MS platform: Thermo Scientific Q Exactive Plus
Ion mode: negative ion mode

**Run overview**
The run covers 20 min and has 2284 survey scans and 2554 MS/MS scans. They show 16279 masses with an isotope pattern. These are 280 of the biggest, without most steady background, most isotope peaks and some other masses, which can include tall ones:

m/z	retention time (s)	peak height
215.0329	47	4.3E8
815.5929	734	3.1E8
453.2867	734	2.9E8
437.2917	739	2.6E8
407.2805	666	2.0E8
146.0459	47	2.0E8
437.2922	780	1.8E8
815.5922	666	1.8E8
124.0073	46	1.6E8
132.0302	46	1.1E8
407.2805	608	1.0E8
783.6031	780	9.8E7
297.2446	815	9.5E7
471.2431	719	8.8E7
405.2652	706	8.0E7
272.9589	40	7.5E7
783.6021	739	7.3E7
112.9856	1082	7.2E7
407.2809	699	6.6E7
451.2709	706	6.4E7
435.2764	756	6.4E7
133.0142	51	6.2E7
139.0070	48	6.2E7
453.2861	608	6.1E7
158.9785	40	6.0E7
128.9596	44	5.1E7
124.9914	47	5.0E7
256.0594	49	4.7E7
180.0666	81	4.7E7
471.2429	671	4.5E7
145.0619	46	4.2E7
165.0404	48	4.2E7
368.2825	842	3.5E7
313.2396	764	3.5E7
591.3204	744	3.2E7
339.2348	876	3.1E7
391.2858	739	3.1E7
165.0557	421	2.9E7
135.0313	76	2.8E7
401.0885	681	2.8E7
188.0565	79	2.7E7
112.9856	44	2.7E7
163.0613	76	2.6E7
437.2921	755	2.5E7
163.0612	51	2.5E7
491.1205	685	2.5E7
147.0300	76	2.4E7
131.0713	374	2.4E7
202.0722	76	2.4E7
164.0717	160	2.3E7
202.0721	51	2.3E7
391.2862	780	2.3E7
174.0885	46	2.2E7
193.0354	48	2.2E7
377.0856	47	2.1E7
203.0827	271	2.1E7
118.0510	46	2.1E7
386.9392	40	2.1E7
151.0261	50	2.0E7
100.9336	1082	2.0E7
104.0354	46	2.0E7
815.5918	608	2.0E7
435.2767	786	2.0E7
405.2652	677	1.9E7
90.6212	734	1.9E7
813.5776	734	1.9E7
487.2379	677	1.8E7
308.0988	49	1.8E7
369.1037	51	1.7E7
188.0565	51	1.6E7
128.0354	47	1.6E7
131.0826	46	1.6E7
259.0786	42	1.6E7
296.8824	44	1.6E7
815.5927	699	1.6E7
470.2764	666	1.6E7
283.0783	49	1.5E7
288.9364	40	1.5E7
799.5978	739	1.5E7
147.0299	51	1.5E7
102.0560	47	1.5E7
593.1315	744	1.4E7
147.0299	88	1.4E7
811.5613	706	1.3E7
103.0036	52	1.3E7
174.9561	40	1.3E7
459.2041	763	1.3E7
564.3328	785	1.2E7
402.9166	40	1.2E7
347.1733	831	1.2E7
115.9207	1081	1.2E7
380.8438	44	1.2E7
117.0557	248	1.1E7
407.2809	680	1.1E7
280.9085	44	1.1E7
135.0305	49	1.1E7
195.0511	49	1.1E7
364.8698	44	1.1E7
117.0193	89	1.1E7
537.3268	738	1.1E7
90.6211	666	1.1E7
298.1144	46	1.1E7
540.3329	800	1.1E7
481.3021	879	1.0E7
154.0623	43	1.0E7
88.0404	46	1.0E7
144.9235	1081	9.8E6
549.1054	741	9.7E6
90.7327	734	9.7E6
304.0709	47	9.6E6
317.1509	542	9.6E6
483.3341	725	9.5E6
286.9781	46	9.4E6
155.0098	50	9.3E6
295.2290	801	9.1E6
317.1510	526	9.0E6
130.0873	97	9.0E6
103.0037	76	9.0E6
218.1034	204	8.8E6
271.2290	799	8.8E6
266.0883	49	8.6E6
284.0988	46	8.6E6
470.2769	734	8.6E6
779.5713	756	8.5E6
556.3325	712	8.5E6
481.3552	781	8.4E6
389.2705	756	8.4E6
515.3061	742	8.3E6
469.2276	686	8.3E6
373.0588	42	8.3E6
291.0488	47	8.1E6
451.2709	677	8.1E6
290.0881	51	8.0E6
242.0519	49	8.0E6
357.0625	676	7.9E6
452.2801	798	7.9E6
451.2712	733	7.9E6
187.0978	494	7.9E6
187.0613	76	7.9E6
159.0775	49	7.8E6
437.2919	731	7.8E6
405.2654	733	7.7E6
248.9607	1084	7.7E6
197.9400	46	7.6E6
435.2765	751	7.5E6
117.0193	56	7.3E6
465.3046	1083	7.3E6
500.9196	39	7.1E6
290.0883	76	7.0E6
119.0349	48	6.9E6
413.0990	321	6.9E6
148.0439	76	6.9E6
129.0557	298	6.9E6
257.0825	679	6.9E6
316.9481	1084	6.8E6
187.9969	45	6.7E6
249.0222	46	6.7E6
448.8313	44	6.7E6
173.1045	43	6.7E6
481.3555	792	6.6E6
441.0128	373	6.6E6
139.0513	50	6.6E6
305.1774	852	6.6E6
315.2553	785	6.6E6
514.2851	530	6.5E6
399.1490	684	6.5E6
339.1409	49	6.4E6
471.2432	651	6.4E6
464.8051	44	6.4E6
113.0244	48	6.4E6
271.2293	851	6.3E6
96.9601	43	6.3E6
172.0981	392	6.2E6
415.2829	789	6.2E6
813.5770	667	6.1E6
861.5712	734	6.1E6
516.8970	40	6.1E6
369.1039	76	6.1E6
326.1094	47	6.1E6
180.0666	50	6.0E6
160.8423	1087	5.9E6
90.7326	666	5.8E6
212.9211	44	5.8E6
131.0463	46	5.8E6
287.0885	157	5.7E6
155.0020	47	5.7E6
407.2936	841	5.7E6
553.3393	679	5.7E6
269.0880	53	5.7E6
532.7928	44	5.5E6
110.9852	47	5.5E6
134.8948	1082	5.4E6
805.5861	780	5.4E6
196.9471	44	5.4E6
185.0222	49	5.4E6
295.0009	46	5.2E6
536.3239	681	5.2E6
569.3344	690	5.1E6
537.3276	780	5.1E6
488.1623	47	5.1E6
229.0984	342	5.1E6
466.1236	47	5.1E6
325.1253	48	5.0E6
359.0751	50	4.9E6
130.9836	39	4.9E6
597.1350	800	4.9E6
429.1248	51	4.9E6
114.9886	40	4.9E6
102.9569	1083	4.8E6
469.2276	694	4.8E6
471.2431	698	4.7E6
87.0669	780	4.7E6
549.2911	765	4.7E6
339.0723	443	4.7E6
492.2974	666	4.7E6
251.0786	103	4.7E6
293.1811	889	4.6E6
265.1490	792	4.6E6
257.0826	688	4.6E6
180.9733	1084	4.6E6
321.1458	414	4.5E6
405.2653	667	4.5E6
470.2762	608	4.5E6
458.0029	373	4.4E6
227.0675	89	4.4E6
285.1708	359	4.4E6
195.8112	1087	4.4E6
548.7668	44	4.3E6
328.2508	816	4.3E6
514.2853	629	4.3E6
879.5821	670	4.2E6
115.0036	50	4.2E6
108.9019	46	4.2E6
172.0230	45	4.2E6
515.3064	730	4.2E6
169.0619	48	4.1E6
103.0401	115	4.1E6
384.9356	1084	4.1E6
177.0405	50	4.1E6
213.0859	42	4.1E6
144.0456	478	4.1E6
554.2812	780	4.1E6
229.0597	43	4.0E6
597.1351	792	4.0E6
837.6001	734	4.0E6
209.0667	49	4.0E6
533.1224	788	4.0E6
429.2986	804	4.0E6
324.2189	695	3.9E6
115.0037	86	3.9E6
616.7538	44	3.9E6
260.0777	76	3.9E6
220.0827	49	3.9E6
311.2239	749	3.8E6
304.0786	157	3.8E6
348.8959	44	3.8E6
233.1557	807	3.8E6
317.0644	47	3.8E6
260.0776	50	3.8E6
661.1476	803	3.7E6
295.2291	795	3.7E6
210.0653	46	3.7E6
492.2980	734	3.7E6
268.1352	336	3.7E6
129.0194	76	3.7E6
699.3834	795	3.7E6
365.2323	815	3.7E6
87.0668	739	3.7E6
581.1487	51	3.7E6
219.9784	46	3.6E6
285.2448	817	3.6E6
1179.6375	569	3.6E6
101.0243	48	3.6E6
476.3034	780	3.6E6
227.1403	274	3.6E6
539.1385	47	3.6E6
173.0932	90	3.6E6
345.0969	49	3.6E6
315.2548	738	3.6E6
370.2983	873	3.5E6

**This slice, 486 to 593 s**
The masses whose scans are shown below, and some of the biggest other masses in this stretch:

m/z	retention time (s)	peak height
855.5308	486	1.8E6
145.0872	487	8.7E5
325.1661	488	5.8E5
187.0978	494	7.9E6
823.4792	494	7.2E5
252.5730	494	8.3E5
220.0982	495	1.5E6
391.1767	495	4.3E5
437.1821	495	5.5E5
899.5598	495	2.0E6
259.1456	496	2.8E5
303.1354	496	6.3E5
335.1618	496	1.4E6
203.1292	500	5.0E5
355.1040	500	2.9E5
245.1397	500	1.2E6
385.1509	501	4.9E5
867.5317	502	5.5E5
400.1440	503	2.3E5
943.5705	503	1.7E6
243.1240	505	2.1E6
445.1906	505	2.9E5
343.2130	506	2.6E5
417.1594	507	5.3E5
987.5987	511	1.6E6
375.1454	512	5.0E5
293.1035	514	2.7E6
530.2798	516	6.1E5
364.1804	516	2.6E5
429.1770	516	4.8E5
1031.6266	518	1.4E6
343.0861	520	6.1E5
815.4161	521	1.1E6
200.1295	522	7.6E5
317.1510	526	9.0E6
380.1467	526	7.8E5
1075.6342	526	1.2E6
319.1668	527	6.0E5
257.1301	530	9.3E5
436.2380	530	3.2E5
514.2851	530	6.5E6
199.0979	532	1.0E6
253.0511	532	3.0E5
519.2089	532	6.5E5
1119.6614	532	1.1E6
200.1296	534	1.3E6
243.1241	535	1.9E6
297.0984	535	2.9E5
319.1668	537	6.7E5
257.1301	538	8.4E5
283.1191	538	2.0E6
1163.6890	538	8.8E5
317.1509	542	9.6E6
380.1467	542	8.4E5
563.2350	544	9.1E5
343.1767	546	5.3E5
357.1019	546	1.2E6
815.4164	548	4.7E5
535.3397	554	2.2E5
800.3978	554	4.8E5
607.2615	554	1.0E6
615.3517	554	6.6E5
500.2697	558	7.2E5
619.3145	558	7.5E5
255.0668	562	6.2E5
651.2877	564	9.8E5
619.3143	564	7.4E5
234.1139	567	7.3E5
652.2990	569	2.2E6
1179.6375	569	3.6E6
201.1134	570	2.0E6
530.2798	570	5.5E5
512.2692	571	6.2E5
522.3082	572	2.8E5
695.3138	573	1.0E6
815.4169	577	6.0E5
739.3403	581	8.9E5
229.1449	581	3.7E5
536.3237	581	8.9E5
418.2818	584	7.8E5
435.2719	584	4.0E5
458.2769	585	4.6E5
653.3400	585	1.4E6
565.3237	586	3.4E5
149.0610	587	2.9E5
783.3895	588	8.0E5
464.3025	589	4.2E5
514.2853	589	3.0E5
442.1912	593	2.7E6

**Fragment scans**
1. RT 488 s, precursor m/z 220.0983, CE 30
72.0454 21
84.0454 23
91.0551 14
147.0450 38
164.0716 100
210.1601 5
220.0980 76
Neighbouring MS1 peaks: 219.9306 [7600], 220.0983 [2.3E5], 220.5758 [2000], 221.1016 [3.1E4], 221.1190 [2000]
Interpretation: Ion formula C12H14NO3-; adduct and structure open. Estimated probability 1.00. Likely class: Carboxylic acids and derivatives.
Annotated peaks:
220.0980: precursor
164.0716: C9H10NO2- loss of C3H4O
147.0450: C9H7O2- loss of C3H7NO
91.0551: C7H7-
84.0454: C4H6NO-
72.0454: C3H6NO-

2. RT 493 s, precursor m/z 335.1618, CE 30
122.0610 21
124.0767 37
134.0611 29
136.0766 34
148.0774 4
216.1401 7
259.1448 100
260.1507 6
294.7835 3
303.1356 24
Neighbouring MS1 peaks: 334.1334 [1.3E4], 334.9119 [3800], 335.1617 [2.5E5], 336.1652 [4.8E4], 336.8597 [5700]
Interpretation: Likely formula C17H24N2O5 ([M-H]-, ion C17H23N2O5-). Estimated probability 0.73.
Annotated peaks:
303.1356: C16H19N2O4- loss of CH4O
259.1448: C15H19N2O2- loss of C2H4O3
216.1401: C14H18NO-
148.0774: C9H10NO-
136.0766: C8H10NO-
134.0611: C8H8NO-
124.0767: C7H10NO-
122.0610: C7H8NO-

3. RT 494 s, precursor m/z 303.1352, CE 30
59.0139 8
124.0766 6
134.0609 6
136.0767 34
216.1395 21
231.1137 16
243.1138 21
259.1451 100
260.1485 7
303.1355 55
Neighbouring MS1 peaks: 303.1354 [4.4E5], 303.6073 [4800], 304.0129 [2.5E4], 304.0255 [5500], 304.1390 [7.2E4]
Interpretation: Elutes with scan 2, which has this ion among its fragments, so it may be a piece formed before the scan. Going by this scan only: Ion formula C16H19N2O4-; adduct and structure open. Estimated probability 0.99.
Annotated peaks:
303.1355: precursor
259.1451: C15H19N2O2- loss of CO2
243.1138: C14H15N2O2- loss of C2H4O2
231.1137: C13H15N2O2- loss of C3H4O2
216.1395: C14H18NO- loss of C2HNO3
136.0767: C8H10NO-
134.0609: C8H8NO-
124.0766: C7H10NO-
59.0139: C2H3O2-

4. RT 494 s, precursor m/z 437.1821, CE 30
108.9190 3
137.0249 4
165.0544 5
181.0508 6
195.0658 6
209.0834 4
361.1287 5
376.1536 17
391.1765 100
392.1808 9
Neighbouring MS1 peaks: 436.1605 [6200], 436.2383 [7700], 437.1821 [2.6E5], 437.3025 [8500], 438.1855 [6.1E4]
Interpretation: Ion formula probably C22H29O9-. Estimated probability 0.75.
Annotated peaks:
391.1765: C21H27O7- loss of CH2O2
376.1536: C20H24O7-•
361.1287: C19H21O7- loss of C3H8O2
195.0658: C10H11O4-
181.0508: C9H9O4-

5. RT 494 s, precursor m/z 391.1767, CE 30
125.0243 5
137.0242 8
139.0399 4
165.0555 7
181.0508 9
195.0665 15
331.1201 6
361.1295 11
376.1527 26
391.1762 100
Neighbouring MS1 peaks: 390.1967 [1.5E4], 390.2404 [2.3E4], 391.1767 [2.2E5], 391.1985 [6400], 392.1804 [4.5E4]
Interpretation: Appears at about the same time as scan 4, which has this ion among its fragments, so it may be a piece broken off in the ion source. From this scan alone: Ion formula C21H27O7-; adduct and structure open. Estimated probability 1.00. Likely class: Dibenzylbutane lignans.
Annotated peaks:
391.1762: precursor
376.1527: C20H24O7-•
361.1295: C19H21O7- loss of C2H6
331.1201: C18H19O6- loss of C3H8O
195.0665: C10H11O4-
181.0508: C9H9O4-
165.0555: C9H9O3-
139.0399: C7H7O3-
137.0242: C7H5O3-
125.0243: C6H5O3-

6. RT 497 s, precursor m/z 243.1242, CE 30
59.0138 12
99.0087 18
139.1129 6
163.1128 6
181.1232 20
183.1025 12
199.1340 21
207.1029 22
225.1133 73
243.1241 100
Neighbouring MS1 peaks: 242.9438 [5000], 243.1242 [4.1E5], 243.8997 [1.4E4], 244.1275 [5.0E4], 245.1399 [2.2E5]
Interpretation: 4-Oxododecanedioic acid, C12H20O5, [M-H]-, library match (level 2). SMILES O=C(O)CCCCCCCC(=O)CCC(=O)O In shorthand, FA 12:2;O3. A positional isomer or stereoisomer could give the same spectrum. Belongs to Organic acids and derivatives / Keto acids and derivatives.
Annotated peaks:
243.1241: precursor
225.1133: C12H17O4- loss of H2O
207.1029: C12H15O3- loss of 2 H2O
199.1340: C11H19O3- loss of CO2
183.1025: C10H15O3- loss of C2H4O2
181.1232: C11H17O2- loss of CH2O3
163.1128: C11H15O- loss of CH4O4
99.0087: C4H3O3- (piece *C(=O)CCC(=O)O)
59.0138: C2H3O2- acetate or sugar cross-ring ion

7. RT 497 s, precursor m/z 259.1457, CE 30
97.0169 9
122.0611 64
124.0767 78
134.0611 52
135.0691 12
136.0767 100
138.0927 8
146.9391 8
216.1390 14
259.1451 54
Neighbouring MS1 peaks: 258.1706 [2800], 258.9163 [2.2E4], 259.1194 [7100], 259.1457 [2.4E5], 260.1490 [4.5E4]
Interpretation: Comes out with scan 2, which has this ion among its fragments, so it may be a piece formed before the scan. From this scan alone: Ion formula C15H19N2O2-; adduct and structure open. Estimated probability 1.00.
Annotated peaks:
259.1451: precursor
216.1390: C14H18NO- loss of HNCO
138.0927: C8H12NO-
136.0767: C8H10NO-
135.0691: C8H9NO-•
134.0611: C8H8NO-
124.0767: C7H10NO-
122.0611: C7H8NO-

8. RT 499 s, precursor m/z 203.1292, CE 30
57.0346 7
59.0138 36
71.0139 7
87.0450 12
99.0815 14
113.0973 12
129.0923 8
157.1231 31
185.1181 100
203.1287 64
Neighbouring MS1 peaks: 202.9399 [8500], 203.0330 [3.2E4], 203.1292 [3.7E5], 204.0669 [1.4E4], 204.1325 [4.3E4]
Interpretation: Ion formula C10H19O4-; adduct and structure open. Estimated probability 1.00.
Annotated peaks:
203.1287: precursor
185.1181: C10H17O3- loss of H2O
157.1231: C9H17O2- loss of CH2O2
129.0923: C7H13O2- loss of C3H6O2
113.0973: C7H13O- loss of C3H6O3
99.0815: C6H11O-
87.0450: C4H7O2-
71.0139: C3H3O2-
59.0138: C2H3O2-
57.0346: C3H5O-

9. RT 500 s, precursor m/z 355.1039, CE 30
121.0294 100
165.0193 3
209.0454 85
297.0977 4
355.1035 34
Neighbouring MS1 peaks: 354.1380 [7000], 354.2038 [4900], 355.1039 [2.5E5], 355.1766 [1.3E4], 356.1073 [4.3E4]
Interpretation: Likely formula C16H20O9 ([M-H]-, ion C16H19O9-). Estimated probability 0.94. Likely class: Benzene and substituted derivatives.
Structure candidates for C16H20O9 [M-H]-, most likely first:
0.14 O=C(O)COCCOCCOC(=O)c1ccc(C(=O)OCCO)cc1 (in silico)
0.86 other
Annotated peaks:
355.1035: precursor
209.0454: C10H9O5-
121.0294: C7H5O2-

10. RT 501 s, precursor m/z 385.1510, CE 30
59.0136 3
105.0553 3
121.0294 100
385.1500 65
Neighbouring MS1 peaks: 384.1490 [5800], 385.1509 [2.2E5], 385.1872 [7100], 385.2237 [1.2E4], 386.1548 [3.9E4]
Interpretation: Likely formula C18H26O9 ([M-H]-, ion C18H25O9-). Estimated probability 0.96. Likely class: Benzene and substituted derivatives.
Structure candidates for C18H26O9 [M-H]-, most likely first:
0.11 O=C(O)c1ccc(C(=O)OCCOCCOCCOCCOCCO)cc1 (in silico)
0.07 O=C(O)c1ccccc1C(=O)OCCOCCOCCOCCOCCO (in silico)
0.03 O=C(OCCOCCO)c1ccccc1C(=O)OCCOCCOCCO
0.79 other
Annotated peaks:
385.1500: precursor
121.0294: C7H5O2-

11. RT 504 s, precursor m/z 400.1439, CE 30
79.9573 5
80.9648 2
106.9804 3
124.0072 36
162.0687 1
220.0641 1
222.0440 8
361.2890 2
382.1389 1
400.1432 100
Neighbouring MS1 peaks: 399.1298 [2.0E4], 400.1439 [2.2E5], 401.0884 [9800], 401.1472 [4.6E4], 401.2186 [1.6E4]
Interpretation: Likely formula C18H27NO7S ([M-H]-, ion C18H26NO7S-). Estimated probability 0.94.
Annotated peaks:
400.1432: precursor
222.0440: C7H12NO5S-
124.0072: C2H6NO3S-
106.9804: C2H3O3S-
80.9648: HO3S-

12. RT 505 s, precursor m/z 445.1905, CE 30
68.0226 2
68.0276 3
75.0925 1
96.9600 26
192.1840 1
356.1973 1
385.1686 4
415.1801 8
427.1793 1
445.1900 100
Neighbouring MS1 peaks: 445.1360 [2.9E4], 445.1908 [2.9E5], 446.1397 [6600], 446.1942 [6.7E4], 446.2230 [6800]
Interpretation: Ion formula C21H33O8S-; adduct and structure open. Estimated probability 0.96. Likely class: Steroids and steroid derivatives.
Annotated peaks:
445.1900: precursor
427.1793: C21H31O7S- loss of H2O
415.1801: C20H31O7S- loss of CH2O
385.1686: C19H29O6S- loss of C2H4O2
96.9600: HO4S-

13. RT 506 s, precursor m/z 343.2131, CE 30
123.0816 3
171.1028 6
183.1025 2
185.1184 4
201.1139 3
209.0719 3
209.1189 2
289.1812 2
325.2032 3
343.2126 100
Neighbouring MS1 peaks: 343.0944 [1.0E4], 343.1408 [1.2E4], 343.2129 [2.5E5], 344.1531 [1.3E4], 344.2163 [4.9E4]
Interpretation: Ion formula C18H31O6-; adduct and structure open. Estimated probability 1.00.
Annotated peaks:
343.2126: precursor
325.2032: C18H29O5- loss of H2O
289.1812: C18H25O3- loss of 3 H2O
209.1189: C12H17O3-
201.1139: C10H17O4-
185.1184: C10H17O3-
183.1025: C10H15O3-
171.1028: C9H15O3-
123.0816: C8H11O-

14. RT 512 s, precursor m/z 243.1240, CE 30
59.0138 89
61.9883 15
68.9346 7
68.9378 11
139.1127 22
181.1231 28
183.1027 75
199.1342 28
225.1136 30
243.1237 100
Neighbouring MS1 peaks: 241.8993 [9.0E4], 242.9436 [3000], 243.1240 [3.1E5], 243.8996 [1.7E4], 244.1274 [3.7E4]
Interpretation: Ion formula C12H19O5-; adduct and structure open. Estimated probability 1.00.
Annotated peaks:
243.1237: precursor
225.1136: C12H17O4- loss of H2O
199.1342: C11H19O3- loss of CO2
183.1027: C10H15O3- loss of C2H4O2
181.1231: C11H17O2- loss of CH2O3
139.1127: C9H15O-
59.0138: C2H3O2-

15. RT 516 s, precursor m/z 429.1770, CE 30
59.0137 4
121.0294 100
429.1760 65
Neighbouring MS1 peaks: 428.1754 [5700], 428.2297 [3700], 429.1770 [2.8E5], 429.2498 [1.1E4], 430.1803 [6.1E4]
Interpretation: Likely formula C20H30O10 ([M-H]-, ion C20H29O10-). Estimated probability 0.97. Likely class: Benzene and substituted derivatives.
Structure candidates for C20H30O10 [M-H]-, most likely first:
0.15 O=C(O)c1ccc(C(=O)OCCOCCOCCOCCOCCOCCO)cc1 (in silico)
0.03 O=C(O)c1cccc(C(=O)OCCOCCOCCOCCOCCOCCO)c1 (in silico)
0.82 other
Annotated peaks:
429.1760: precursor
121.0294: C7H5O2-

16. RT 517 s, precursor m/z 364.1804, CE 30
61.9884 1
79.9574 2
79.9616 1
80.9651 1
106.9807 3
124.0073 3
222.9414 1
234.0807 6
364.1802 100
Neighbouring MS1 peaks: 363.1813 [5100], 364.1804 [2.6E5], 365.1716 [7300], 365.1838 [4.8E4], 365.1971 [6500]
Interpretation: Tentative formulas, best first: C16H30NO6S- 0.89. If C16H30NO6S-: assigned product ions: 234.0807 C9H16NO4S-, 124.0073 C2H6NO3S-, 106.9807 C2H3O3S-, 80.9651 HO3S-. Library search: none.

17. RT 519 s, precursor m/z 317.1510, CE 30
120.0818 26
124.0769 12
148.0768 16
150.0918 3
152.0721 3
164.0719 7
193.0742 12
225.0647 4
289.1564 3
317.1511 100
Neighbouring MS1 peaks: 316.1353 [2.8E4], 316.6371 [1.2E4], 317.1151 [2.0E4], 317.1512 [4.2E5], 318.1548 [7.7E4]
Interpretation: Likely formula C17H22N2O4 ([M-H]-, ion C17H21N2O4-). Estimated probability 0.74.
Annotated peaks:
317.1511: precursor
289.1564: C16H21N2O3- loss of CO
193.0742: C10H11NO3-•
164.0719: C9H10NO2-
152.0721: C8H10NO2-
150.0918: C9H12NO-
148.0768: C9H10NO-
124.0769: C7H10NO-
120.0818: C8H10N-

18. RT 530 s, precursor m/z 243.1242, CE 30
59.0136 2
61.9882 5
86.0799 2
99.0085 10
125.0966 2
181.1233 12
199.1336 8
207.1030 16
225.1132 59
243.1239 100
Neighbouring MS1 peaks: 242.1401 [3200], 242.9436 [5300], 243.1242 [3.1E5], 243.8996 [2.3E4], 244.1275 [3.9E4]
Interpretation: Level 2: 4-Oxododecanedioic acid | C12H20O5 | [M-H]- | O=C(O)CCCCCCCC(=O)CCC(=O)O Isomers are not excluded. Belongs to Organic acids and derivatives > Keto acids and derivatives.
Annotated peaks:
243.1239: precursor
225.1132: C12H17O4- loss of H2O
207.1030: C12H15O3- loss of 2 H2O
199.1336: C11H19O3- loss of CO2
181.1233: C11H17O2- loss of CH2O3
125.0966: C8H13O-
99.0085: C4H3O3- (piece *C(=O)CCC(=O)O)

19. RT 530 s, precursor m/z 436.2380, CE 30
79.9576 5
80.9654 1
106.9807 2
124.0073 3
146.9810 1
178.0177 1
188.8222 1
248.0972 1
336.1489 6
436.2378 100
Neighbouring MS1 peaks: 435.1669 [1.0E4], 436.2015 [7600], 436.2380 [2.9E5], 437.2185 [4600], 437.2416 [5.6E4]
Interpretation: Ion formula probably C20H38NO7S-. Estimated probability 0.53.
Annotated peaks:
436.2378: precursor
336.1489: C14H26NO6S-
248.0972: C10H18NO4S-
178.0177: C5H8NO4S-
146.9810: C3HNO6-•
124.0073: C2H6NO3S-
106.9807: C2H3O3S-
80.9654: HO3S-

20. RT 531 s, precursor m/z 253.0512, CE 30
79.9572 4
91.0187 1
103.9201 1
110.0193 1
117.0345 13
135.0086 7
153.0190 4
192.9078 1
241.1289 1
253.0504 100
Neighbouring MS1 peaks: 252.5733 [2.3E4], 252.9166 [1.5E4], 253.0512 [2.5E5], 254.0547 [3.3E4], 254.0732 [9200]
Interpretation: Ion formula C15H9O4-; adduct and structure open. Estimated probability 1.00.
Annotated peaks:
253.0504: precursor
153.0190: C7H5O4-
117.0345: C8H5O-

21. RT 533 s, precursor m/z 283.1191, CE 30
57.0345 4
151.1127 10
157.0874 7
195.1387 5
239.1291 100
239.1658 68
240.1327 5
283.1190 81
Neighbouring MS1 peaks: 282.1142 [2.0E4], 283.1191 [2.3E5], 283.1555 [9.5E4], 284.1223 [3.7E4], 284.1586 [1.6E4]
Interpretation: Likely formula C14H20O6 ([M-H]-, ion C14H19O6-). This scan alone may not settle the call. Estimated probability 0.91.
Annotated peaks:
283.1190: precursor
239.1291: C13H19O4- loss of CO2
195.1387: C12H19O2- loss of C2O4
157.0874: C8H13O3-
151.1127: C10H15O-
57.0345: C3H5O-

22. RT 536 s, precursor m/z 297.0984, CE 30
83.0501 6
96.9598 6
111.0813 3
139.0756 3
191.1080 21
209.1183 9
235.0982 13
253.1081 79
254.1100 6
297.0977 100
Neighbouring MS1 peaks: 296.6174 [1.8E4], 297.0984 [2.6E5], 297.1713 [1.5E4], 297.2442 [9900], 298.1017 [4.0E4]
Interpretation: Likely formula C14H18O7 ([M-H]-, ion C14H17O7-). Estimated probability 0.98.
Annotated peaks:
297.0977: precursor
253.1081: C13H17O5- loss of CO2
235.0982: C13H15O4- loss of CH2O3
209.1183: C12H17O3- loss of C2O4
191.1080: C12H15O2-
111.0813: C7H11O-
83.0501: C5H7O-

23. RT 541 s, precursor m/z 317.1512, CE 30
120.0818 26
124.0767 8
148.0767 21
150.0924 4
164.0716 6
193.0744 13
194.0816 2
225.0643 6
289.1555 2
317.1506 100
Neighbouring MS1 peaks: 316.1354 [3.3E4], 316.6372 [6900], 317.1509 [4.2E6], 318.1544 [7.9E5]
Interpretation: Likely formula C17H22N2O4 ([M-H]-, ion C17H21N2O4-). Estimated probability 0.74.
Annotated peaks:
317.1506: precursor
289.1555: C16H21N2O3- loss of CO
194.0816: C10H12NO3-
193.0744: C10H11NO3-•
164.0716: C9H10NO2-
150.0924: C9H12NO-
148.0767: C9H10NO-
124.0767: C7H10NO-
120.0818: C8H10N-

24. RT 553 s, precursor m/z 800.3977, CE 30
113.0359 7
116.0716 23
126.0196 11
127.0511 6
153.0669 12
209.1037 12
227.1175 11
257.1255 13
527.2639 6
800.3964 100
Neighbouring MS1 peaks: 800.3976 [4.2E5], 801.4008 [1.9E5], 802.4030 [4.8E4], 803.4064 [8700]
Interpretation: Formula: undetermined. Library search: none.

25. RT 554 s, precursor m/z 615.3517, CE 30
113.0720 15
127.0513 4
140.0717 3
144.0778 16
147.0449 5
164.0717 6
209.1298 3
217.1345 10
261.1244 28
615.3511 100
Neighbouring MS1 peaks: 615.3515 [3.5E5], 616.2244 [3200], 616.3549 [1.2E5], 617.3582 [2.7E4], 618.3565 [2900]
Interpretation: Formula: undetermined. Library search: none.

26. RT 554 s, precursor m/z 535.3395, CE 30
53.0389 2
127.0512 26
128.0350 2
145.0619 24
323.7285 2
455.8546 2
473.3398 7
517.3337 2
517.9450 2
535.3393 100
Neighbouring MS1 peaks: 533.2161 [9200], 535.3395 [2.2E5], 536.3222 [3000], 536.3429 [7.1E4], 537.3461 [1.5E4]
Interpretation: [M-H]- of C29H48N2O7: Gln-CA, CC(CCC(=O)NC(CCC(N)=O)C(=O)O)C1CCC2C3C(O)CC4CC(O)CCC4(C)C3CC(O)C12C, or an isomer much like it. Estimated probability 0.99. Likely class: Steroids and steroid derivatives.
Annotated peaks:
535.3393: precursor
473.3398: C28H45N2O4- loss of CH2O3
145.0619: C5H9N2O3-
128.0350: C5H6NO3-
127.0512: C5H7N2O2-
53.0389: C4H5-

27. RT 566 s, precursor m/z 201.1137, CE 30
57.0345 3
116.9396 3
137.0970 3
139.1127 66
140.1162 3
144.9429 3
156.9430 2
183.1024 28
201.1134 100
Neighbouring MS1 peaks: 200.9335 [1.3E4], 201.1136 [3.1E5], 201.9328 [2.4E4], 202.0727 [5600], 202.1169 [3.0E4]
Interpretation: Likely formula C10H18O4 ([M-H]-, ion C10H17O4-). Estimated probability 0.89.
Structure candidates for C10H18O4 [M-H]-, most likely first:
0.15 Sebacic acid, O=C(O)CCCCCCCCC(=O)O
0.85 other
Annotated peaks:
201.1134: precursor
183.1024: C10H15O3- loss of H2O
139.1127: C9H15O- loss of CH2O3
57.0345: C3H5O-

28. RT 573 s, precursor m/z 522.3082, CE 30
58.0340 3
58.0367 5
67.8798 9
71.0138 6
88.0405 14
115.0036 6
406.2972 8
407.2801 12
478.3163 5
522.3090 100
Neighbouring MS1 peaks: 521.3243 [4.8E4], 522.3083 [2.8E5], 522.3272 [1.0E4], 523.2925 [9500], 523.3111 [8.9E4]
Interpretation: Likely Asp-CA, CC(CCC(=O)NC(CC(=O)O)C(=O)O)C1CCC2C3C(O)CC4CC(O)CCC4(C)C3CC(O)C12C or a close isomer (C28H45NO8, [M-H]-). Estimated probability 0.82. Likely class: Steroids and steroid derivatives.
Annotated peaks:
522.3090: precursor
478.3163: C27H44NO6- loss of CO2
407.2801: C24H39O5-
406.2972: C24H40NO4-
115.0036: C4H3O4-
88.0405: C3H6NO2-
71.0138: C3H3O2-

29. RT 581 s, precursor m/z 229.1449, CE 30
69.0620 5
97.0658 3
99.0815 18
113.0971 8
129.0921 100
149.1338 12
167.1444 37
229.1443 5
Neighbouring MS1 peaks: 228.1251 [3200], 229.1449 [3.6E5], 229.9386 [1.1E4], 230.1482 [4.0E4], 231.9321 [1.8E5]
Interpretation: Ion formula C12H21O4-; adduct and structure open. Estimated probability 1.00.
Annotated peaks:
229.1443: precursor
167.1444: C11H19O- loss of CH2O3
149.1338: C11H17- loss of CH4O4
129.0921: C7H13O2-
113.0971: C7H13O-
99.0815: C6H11O-

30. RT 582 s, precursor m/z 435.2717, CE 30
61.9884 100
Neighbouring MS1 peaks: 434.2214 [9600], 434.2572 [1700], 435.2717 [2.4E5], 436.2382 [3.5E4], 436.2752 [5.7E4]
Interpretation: Tentative formulas, best first: C20H39N2O8- 0.62. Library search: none.

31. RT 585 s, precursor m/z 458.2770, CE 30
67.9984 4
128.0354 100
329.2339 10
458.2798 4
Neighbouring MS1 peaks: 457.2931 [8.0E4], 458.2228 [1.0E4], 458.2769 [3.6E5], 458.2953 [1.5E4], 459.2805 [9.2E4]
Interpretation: Likely formula C23H41NO8 ([M-H]-, ion C23H40NO8-). Estimated probability 0.79. Likely class: Carboxylic acids and derivatives. This scan alone may not settle the call.
Annotated peaks:
458.2798: precursor
329.2339: C18H33O5-
128.0354: C5H6NO3-

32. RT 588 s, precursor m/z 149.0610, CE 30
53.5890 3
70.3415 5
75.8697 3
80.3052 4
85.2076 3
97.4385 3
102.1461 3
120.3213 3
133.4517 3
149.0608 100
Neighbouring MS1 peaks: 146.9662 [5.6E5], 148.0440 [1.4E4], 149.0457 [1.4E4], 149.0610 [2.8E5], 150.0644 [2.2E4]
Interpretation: Ion formula C9H9O2-; adduct and structure open. This scan alone may not settle the call.

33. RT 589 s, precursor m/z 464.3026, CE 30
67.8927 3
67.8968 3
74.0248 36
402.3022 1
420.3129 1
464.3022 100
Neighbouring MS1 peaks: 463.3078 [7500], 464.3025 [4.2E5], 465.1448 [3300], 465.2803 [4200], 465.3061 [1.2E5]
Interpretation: [M-H]- of C26H43NO6: glycocholic acid, CC(CCC(=O)NCC(=O)O)C1CCC2C3C(O)CC4CC(O)CCC4(C)C3CC(O)C12C, or an isomer much like it. Estimated probability 0.92. Likely class: Steroids and steroid derivatives.
Structure candidates for C26H43NO6 [M-H]-, most likely first:
0.18 glycocholic acid, CC(CCC(=O)NCC(=O)O)C1CCC2C3C(O)CC4CC(O)CCC4(C)C3CC(O)C12C
0.09 glycohyocholic acid, CC(CCC(=O)NCC(=O)O)C1CCC2C3C(O)C(O)C4CC(O)CCC4(C)C3CCC12C
0.07 CC(CCC(=O)NCC(=O)O)C1CCC2C3CC(O)C4CC(O)CCC4(C)C3CC(O)C12C
0.06 CC(CCC(=O)NCC(=O)O)C1CCC2C3(O)CCC4CC(O)CCC4(C)C3CC(O)C12C
0.05 CC(CCC(=O)NCC(=O)O)C1CCC2C3CC(O)C4(O)CC(O)CCC4(C)C3CCC12C
0.55 other
Annotated peaks:
464.3022: precursor
420.3129: C25H42NO4- loss of CO2
74.0248: C2H4NO2-

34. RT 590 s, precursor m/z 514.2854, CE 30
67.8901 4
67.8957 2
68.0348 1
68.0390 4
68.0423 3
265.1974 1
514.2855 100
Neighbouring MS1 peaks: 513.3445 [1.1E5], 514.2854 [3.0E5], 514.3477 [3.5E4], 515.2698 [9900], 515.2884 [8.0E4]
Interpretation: Ion formula probably C26H44NO7S-. This scan alone may not settle the call.

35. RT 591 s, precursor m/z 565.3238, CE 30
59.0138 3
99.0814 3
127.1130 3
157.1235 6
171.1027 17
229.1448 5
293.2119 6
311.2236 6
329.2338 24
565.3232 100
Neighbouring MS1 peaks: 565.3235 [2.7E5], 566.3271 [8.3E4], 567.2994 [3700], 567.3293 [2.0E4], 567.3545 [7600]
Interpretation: Likely formula C27H50O12 ([M-H]-, ion C27H49O12-). Estimated probability 0.94.
Annotated peaks:
565.3232: precursor
329.2338: C18H33O5-
311.2236: C18H31O4-
293.2119: C18H29O3-
229.1448: C12H21O4-
171.1027: C9H15O3-
157.1235: C9H17O2-
127.1130: C8H15O-
99.0814: C6H11O-
59.0138: C2H3O2-

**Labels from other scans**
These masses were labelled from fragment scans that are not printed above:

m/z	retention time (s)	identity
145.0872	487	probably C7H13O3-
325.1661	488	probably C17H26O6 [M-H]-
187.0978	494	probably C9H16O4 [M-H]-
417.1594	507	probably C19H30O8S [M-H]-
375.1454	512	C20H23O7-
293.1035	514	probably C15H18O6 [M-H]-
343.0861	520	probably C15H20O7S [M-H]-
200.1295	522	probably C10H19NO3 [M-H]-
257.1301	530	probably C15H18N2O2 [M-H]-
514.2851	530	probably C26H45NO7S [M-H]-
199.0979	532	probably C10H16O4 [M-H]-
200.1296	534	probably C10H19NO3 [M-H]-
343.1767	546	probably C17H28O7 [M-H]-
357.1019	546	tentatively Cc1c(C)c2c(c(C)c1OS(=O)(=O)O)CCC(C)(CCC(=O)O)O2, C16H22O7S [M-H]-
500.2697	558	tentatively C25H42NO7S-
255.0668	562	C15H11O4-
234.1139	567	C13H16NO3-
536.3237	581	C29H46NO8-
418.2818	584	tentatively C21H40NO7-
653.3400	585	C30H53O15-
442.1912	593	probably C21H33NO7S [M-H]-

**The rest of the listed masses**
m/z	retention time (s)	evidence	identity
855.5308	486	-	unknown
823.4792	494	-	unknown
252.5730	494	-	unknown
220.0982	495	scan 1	C12H14NO3-
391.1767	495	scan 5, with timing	C21H27O7-, probably an in-source fragment of the molecule that gives 437.1821 (tentatively C22H29O9-)
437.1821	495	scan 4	tentatively C22H29O9-
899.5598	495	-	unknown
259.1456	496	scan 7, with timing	C15H19N2O2-, probably an in-source fragment of the molecule that gives 335.1618 (C17H24N2O5)
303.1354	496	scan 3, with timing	C16H19N2O4-, probably an in-source fragment of the molecule that gives 335.1618 (C17H24N2O5)
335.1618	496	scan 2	probably C17H24N2O5 [M-H]-
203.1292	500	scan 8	C10H19O4-
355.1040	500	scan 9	probably C16H20O9 [M-H]-
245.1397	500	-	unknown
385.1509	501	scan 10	probably C18H26O9 [M-H]-
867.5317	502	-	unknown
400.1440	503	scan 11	probably C18H27NO7S [M-H]-
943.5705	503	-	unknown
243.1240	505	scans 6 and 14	putatively 4-Oxododecanedioic acid, C12H20O5 [M-H]-
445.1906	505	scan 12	C21H33O8S-
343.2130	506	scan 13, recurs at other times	C18H31O6- (perhaps background, or a peak's tail)
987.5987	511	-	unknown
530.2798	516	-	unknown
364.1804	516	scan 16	unknown
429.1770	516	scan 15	probably C20H30O10 [M-H]-
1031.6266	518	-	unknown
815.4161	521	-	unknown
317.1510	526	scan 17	probably C17H22N2O4 [M-H]-
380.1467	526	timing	probably [M+NO3]- of the molecule that gives 317.1510 (C17H22N2O4)
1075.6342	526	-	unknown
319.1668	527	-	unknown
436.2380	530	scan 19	tentatively C20H38NO7S-
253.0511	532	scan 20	C15H9O4-
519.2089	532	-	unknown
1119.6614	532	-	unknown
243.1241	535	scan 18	putatively 4-Oxododecanedioic acid, C12H20O5 [M-H]-
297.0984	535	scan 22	probably C14H18O7 [M-H]-
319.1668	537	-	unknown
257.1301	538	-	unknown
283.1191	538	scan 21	probably C14H20O6 [M-H]-
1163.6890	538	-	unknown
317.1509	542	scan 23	probably C17H22N2O4 [M-H]-
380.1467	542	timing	probably [M+NO3]- of the molecule that gives 317.1509 (C17H22N2O4)
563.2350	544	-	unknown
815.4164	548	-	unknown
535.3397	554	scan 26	Gln-CA or an isomer, C29H48N2O7 [M-H]-
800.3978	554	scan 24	unknown
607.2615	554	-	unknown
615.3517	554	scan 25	unknown
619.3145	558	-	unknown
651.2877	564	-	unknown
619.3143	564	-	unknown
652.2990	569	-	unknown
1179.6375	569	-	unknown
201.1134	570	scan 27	probably C10H18O4 [M-H]-
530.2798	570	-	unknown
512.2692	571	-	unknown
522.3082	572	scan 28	likely Asp-CA or an isomer, C28H45NO8 [M-H]-
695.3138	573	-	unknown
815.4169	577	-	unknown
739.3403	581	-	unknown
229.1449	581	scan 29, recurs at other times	C12H21O4- (perhaps background, or a peak's tail)
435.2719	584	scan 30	unknown
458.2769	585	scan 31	probably C23H41NO8 [M-H]-
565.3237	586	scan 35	probably C27H50O12 [M-H]-
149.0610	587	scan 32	probably C9H9O2-
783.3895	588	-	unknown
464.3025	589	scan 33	glycocholic acid or an isomer, C26H43NO6 [M-H]-
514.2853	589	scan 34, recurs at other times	tentatively C26H44NO7S- (perhaps background, or a peak's tail)

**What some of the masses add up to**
- At 496 s, 3 masses probably come from one molecule, C17H24N2O5: 335.1618 [M-H]-, 259.1456 fragment and 303.1354 fragment.
- At 526 s, 2 masses probably come from one molecule, C17H22N2O4: 317.1510 [M-H]- and 380.1467 [M+NO3]-.
- At 542 s, 2 masses probably come from one molecule, C17H22N2O4: 317.1509 [M-H]- and 380.1467 [M+NO3]-.